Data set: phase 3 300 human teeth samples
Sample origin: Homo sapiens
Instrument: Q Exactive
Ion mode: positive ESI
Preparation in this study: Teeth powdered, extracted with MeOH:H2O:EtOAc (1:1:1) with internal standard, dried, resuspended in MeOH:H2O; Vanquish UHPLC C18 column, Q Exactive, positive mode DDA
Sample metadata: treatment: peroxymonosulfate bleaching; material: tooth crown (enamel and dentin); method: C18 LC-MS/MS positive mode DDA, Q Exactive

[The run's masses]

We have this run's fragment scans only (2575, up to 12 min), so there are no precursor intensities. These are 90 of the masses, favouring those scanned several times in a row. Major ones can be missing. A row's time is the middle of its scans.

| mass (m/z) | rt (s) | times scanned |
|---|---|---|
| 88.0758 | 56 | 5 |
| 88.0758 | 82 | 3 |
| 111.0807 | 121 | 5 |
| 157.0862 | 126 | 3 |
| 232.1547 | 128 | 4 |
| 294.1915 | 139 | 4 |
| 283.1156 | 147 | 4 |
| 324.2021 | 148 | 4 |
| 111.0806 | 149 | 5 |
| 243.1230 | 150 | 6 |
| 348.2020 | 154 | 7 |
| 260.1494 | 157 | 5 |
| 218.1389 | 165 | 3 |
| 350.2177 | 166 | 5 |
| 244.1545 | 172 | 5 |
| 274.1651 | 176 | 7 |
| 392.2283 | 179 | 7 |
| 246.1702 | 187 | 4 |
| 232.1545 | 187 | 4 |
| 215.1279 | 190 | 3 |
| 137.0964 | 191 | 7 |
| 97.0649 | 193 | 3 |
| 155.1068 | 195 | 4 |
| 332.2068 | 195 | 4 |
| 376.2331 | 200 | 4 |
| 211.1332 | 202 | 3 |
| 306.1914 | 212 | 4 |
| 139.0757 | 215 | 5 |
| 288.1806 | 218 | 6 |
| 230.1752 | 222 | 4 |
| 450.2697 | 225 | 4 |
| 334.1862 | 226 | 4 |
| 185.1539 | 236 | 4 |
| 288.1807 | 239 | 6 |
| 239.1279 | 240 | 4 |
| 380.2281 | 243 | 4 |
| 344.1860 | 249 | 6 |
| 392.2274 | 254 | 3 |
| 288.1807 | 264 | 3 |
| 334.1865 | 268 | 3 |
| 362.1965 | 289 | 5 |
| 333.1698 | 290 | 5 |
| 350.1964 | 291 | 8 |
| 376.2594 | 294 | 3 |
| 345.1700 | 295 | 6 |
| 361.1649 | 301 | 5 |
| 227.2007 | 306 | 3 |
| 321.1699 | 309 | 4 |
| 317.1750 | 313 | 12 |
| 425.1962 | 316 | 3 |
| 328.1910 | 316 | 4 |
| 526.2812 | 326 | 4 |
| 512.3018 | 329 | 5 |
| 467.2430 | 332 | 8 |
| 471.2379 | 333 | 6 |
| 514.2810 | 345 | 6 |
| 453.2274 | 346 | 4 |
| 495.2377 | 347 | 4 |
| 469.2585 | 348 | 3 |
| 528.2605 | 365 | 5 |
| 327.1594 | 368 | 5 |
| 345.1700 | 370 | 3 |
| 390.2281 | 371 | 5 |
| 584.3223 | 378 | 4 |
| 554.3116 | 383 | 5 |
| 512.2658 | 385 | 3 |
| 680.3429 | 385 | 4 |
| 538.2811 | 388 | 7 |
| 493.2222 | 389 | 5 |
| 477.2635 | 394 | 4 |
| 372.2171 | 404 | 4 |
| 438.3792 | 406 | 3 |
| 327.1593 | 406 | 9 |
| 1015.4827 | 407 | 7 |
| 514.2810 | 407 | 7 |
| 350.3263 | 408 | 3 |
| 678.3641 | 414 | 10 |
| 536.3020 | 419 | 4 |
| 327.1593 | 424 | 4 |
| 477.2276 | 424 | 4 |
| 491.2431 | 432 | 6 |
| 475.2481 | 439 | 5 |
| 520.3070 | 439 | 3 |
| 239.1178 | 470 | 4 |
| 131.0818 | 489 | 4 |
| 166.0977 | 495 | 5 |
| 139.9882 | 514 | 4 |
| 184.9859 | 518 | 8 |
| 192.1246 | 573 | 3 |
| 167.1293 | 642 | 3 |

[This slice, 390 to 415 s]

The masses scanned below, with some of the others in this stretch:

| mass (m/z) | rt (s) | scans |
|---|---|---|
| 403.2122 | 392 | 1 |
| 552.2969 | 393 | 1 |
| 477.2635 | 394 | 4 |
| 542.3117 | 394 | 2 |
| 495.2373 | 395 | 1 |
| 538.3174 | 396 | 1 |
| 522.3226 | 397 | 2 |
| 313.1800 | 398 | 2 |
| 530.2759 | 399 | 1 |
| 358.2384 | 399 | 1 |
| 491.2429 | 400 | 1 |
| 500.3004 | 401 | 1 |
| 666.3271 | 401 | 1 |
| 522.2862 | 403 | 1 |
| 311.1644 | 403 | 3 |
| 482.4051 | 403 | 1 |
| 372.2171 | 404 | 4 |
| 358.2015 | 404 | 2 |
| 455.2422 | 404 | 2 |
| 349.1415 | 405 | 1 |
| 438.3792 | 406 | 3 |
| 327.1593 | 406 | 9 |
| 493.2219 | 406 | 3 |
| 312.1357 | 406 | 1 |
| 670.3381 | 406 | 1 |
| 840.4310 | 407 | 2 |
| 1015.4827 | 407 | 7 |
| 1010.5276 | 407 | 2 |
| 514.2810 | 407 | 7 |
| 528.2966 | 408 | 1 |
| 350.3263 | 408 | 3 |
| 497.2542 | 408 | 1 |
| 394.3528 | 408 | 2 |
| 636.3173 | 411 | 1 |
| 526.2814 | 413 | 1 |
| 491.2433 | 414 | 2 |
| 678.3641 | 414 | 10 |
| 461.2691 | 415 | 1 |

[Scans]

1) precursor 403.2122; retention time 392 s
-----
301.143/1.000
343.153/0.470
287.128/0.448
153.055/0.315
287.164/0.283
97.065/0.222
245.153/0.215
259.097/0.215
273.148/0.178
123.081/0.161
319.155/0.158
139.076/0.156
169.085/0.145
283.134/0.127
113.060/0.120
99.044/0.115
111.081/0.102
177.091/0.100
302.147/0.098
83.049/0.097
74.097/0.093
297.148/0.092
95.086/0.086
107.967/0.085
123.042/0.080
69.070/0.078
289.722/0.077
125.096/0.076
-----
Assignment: C23H31O6+; most likely C23H30O6 as [M+H]+. No structure assigned.
Fragment ions:
  69.070: C5H9+
  83.049: C5H7O+
  95.086: C7H11+
  97.065: C6H9O+
  99.044: C5H7O2+
  111.081: C7H11O+
  113.060: C6H9O2+
  125.096: C8H13O+
  139.076: C8H11O2+
  153.055: C8H9O3+
  169.085: C9H13O3+
  177.091: C11H13O2+
  245.153: C16H21O2+
  259.097: C15H15O4+
  273.148: C17H21O3+
  283.134: C18H19O3+
  287.128: C17H19O4+
  287.164: C18H23O3+
  297.148: C19H21O3+
  301.143: C18H21O4+
  319.155: C18H23O5+ loss of C5H8O

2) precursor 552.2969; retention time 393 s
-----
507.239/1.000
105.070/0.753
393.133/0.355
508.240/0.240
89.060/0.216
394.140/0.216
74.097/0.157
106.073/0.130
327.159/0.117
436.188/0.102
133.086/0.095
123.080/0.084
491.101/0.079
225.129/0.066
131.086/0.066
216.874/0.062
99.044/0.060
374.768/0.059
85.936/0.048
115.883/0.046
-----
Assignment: Neutral losses: C2H7N to 507.239. Low-mass fragments fit 133.086 C6H13O3+, 131.086 C10H11+, 105.070 C8H9+, 99.044 C5H7O2+, 89.060 C4H9O2+, 74.097 C4H12N+. Possible markers: 89.060 (polyethylene glycol unit). Candidate ion formulas, none certain: C32H42NO7+, score 0.45. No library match.

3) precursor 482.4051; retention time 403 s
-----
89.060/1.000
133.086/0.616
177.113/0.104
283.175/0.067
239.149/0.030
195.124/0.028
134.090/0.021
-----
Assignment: C25H56NO7+; most likely C25H52O7 as [M+NH4]+. No structure assigned. Likely class: Organooxygen compounds.
Chance of each structure for C25H52O7 [M+NH4]+:
  CCCCCCCCCCCCCOCCOCCOCCOCCOCCOCCO: 28%
  CCCCCCCCCCCC(C)OCCOCCOCCOCCOCCOCCO (in silico): 6%
  none of these: 66%
Fragment ions:
  283.175: C12H27O7+

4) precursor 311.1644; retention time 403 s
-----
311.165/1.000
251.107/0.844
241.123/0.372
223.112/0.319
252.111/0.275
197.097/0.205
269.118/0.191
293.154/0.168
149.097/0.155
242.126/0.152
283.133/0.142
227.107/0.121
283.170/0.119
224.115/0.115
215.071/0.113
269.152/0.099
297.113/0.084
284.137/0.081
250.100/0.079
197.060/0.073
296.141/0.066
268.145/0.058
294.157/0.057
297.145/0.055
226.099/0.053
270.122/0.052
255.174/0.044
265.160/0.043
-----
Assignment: Ion formula C20H23O3+; adduct and structure open.
Fragment ions:
  149.097: C10H13O+
  197.060: C13H9O2+
  197.097: C14H13O+
  215.071: C13H11O3+ loss of C7H12
  223.112: C16H15O+ loss of C4H8O2
  227.107: C15H15O2+ loss of C5H8O
  241.123: C16H17O2+ loss of C4H6O
  251.107: C17H15O2+ loss of C3H8O
  255.174: C18H23O+ loss of C2O2
  265.160: C19H21O+ loss of CH2O2
  269.118: C17H17O3+ loss of C3H6
  283.133: C18H19O3+ loss of C2H4
  283.170: C19H23O2+ loss of CO
  293.154: C20H21O2+ loss of H2O
  311.165: precursor

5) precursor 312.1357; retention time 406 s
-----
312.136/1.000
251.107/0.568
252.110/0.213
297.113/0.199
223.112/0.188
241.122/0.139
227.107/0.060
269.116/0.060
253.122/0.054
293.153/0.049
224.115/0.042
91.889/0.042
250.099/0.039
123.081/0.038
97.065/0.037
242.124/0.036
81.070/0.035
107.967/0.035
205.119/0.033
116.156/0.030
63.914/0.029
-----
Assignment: Low-mass fragments fit 81.070 C6H9+. Formula: undetermined. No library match.

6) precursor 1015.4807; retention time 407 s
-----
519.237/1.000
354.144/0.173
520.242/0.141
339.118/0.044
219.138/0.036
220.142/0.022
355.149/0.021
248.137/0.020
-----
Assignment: Ion formula probably C58H72NaO14+.
Fragment ions:
  339.118: C27H15+
  354.144: C19H23NaO5+•
  519.237: C29H36NaO7+

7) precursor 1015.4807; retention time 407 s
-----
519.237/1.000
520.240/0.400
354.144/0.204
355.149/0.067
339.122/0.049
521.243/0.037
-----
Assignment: Ion formula probably C58H72NaO14+.
Fragment ions:
  339.122: C18H20NaO5+
  354.144: C19H23NaO5+•

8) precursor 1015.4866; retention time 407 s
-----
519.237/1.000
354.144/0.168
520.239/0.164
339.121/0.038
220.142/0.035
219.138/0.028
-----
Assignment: Ion formula probably C58H72NaO14+.
Fragment ions:
  354.144: C19H23NaO5+•
  519.237: C29H36NaO7+

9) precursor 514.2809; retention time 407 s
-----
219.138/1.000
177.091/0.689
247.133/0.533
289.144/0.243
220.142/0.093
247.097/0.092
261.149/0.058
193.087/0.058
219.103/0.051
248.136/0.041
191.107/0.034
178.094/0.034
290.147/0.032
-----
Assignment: Ion formula probably C29H40NO7+.
Chance of each structure for C29H36O7 [M+NH4]+:
  CCCc1c(OCCCOc2ccc(C(C)=O)c(O)c2CC2CC2)ccc2c1OC(C(=O)OC)CC2: 4%
  C=CCc1c(OCCCOc2ccc3c(c2CCC)OC(C(=O)OC)CC3)ccc(C(C)=O)c1OC: 4%
  CCCc1c(OCCCOc2ccc(C(C)=O)c(OC)c2CC2CC2)ccc2c1OC(C(=O)O)CC2: 3%
  none of these: 89%
Fragment ions:
  177.091: C11H13O2+
  193.087: C11H13O3+
  219.103: C13H15O3+
  219.138: C14H19O2+
  247.097: C14H15O4+
  247.133: C15H19O3+
  261.149: C16H21O3+
  289.144: C17H21O4+

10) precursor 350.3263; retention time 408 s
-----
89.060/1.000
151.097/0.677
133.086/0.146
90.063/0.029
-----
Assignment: [M+NH4]+ of C19H40O4; a weak lead is 2-[2-(2-tridecoxyethoxy)ethoxy]ethanol, CCCCCCCCCCCCCOCCOCCOCCO or something close to it. Likely class: Organooxygen compounds.
Fragment ions:
  151.097: C6H15O4+

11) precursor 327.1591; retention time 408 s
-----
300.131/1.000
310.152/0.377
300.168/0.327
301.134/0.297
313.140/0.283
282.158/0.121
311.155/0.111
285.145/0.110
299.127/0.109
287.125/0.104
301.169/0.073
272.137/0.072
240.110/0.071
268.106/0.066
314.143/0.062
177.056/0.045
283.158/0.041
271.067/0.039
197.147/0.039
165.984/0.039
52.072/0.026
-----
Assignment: Likely metal adduct ion.

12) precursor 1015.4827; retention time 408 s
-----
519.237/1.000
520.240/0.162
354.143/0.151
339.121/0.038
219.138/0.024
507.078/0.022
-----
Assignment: Ion formula probably C58H72NaO14+.
Fragment ions:
  354.143: C19H23NaO5+•

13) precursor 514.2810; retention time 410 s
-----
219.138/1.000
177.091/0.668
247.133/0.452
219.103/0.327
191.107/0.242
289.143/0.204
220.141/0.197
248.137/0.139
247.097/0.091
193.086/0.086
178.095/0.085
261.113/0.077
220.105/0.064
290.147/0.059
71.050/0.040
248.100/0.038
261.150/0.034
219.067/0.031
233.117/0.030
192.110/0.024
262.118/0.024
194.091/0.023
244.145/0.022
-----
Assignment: [M+NH4]+ of C29H36O7; a weak lead is C=C(C)C(=O)OCCOCCOc1ccc(C(C)(C)c2ccc(OCCOC(=O)C(=C)C)cc2)cc1 or something close to it. A better scan would help confirm this.
Chance of each structure for C29H36O7 [M+NH4]+:
  C=C(C)C(=O)OCCOCCOc1ccc(C(C)(C)c2ccc(OCCOC(=O)C(=C)C)cc2)cc1: 32%
  none of these: 68%
Fragment ions:
  71.050: C4H7O+
  177.091: C11H13O2+
  191.107: C12H15O2+
  193.086: C11H13O3+
  219.138: C14H19O2+
  247.097: C14H15O4+
  247.133: C15H19O3+
  261.113: C15H17O4+
  289.143: C17H21O4+

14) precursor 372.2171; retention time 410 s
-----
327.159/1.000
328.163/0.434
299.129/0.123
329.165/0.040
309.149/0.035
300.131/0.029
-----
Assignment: Ion formula probably C22H30NO4+.
Fragment ions:
  299.129: C18H19O4+ loss of C4H11N
  327.159: C20H23O4+ loss of C2H7N

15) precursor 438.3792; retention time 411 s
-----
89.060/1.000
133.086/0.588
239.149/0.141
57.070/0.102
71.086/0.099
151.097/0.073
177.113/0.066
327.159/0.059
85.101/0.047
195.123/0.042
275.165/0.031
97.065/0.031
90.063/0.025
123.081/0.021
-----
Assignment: C23H52NO6+; most likely C23H48O6 as [M+NH4]+. No structure assigned. Likely class: Organooxygen compounds.
Fragment ions:
  57.070: C4H9+
  71.086: C5H11+
  85.101: C6H13+
  151.097: C6H15O4+
  195.123: C8H19O5+
  239.149: C10H23O6+

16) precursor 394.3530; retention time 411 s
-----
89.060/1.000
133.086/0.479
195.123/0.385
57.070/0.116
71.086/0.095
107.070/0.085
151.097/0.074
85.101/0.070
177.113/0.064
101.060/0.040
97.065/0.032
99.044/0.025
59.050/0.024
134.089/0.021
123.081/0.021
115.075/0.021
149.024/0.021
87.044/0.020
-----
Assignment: C21H48NO5+; most likely C21H44O5 as [M+NH4]+. No structure assigned. Likely class: Organooxygen compounds.
Fragment ions:
  57.070: C4H9+
  71.086: C5H11+
  85.101: C6H13+
  101.060: C5H9O2+
  107.070: C4H11O3+
  151.097: C6H15O4+
  195.123: C8H19O5+

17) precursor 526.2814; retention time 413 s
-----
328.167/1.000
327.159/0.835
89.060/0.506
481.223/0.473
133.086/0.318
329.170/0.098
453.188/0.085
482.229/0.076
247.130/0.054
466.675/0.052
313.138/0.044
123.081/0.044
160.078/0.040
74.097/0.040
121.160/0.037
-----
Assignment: Neutral losses: C2H7N to 481.223. Low-mass fragments fit 133.086 C6H13O3+, 89.060 C4H9O2+. Possible markers: 133.086 (polyethylene glycol unit), 89.060 (polyethylene glycol unit). Candidate ion formulas, none certain: C30H40NO7+, score 0.50. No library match.

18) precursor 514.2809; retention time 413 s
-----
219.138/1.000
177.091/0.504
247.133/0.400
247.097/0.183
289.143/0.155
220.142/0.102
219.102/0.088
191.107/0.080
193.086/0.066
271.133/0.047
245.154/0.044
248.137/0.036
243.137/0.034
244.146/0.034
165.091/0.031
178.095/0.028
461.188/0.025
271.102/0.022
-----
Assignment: Ion formula probably C29H40NO7+.
Chance of each structure for C29H36O7 [M+NH4]+:
  CCCc1c(OCCCOc2ccc(C(C)=O)c(O)c2CC2CC2)ccc2c1OC(C(=O)OC)CC2: 4%
  C=CCc1c(OCCCOc2ccc3c(c2CCC)OC(C(=O)OC)CC3)ccc(C(C)=O)c1OC: 4%
  CCCc1c(OCCCOc2ccc(C(C)=O)c(OC)c2CC2CC2)ccc2c1OC(C(=O)O)CC2: 3%
  none of these: 89%
Fragment ions:
  177.091: C11H13O2+
  191.107: C12H15O2+
  193.086: C11H13O3+
  219.102: C13H15O3+
  219.138: C14H19O2+
  245.154: C16H21O2+
  247.097: C14H15O4+
  247.133: C15H19O3+
  271.133: C17H19O3+
  289.143: C17H21O4+

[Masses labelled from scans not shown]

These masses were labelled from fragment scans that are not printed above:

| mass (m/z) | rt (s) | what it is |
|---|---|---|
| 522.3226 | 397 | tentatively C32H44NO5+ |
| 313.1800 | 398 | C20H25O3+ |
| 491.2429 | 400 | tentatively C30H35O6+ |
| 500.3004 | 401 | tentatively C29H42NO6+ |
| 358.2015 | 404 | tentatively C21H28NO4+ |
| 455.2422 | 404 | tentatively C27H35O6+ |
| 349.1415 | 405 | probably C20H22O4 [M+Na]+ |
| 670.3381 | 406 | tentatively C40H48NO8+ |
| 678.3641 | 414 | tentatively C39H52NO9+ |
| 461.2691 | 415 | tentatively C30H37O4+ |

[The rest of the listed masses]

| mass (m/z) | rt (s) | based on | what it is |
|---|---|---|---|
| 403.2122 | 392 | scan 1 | probably C23H30O6 [M+H]+ |
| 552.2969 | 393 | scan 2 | unassigned |
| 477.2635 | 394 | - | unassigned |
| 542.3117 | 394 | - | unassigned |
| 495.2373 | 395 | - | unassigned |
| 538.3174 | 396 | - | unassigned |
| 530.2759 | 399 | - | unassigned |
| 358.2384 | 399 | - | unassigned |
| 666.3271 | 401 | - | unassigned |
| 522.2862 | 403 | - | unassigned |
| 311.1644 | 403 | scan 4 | C20H23O3+ |
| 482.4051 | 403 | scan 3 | probably C25H52O7 [M+NH4]+ |
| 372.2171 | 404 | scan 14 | tentatively C22H30NO4+ |
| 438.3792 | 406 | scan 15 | probably C23H48O6 [M+NH4]+ |
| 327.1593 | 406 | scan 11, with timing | probably [M+H]+ of the molecule that gives 349.1415 (C20H22O4) |
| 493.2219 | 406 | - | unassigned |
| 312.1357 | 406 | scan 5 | unassigned |
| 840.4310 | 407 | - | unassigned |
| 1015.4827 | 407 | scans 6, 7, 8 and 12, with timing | probably [2M+Na]+ of the molecule that gives 514.2810 (C29H36O7), usually a lab contaminant |
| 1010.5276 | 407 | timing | probably [2M+NH4]+ of the molecule that gives 514.2810 (C29H36O7), usually a lab contaminant |
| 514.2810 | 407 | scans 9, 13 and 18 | tentatively C=C(C)C(=O)OCCOCCOc1ccc(C(C)(C)c2ccc(OCCOC(=O)C(=C)C)cc2)cc1 or an isomer, C29H36O7 [M+NH4]+, usually a lab contaminant |
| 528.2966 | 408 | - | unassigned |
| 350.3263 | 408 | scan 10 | tentatively 2-[2-(2-tridecoxyethoxy)ethoxy]ethanol or an isomer, C19H40O4 [M+NH4]+, usually a lab contaminant |
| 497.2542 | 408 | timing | probably [M+H]+ of the molecule that gives 514.2810 (C29H36O7), usually a lab contaminant |
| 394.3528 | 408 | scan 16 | probably C21H44O5 [M+NH4]+ |
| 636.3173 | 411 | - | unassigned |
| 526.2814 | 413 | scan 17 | unassigned |
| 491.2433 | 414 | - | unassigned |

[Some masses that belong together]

- At 405 s, 2 masses probably come from one molecule, C20H22O4: 349.1415 [M+Na]+ and 327.1593 [M+H]+.
- At 407 s, 4 masses probably come from one molecule, tentatively C=C(C)C(=O)OCCOCCOc1ccc(C(C)(C)c2ccc(OCCOC(=O)C(=C)C)cc2)cc1 or an isomer (C29H36O7), usually a lab contaminant: 514.2810 [M+NH4]+, 497.2542 [M+H]+, 1015.4827 [2M+Na]+ and 1010.5276 [2M+NH4]+.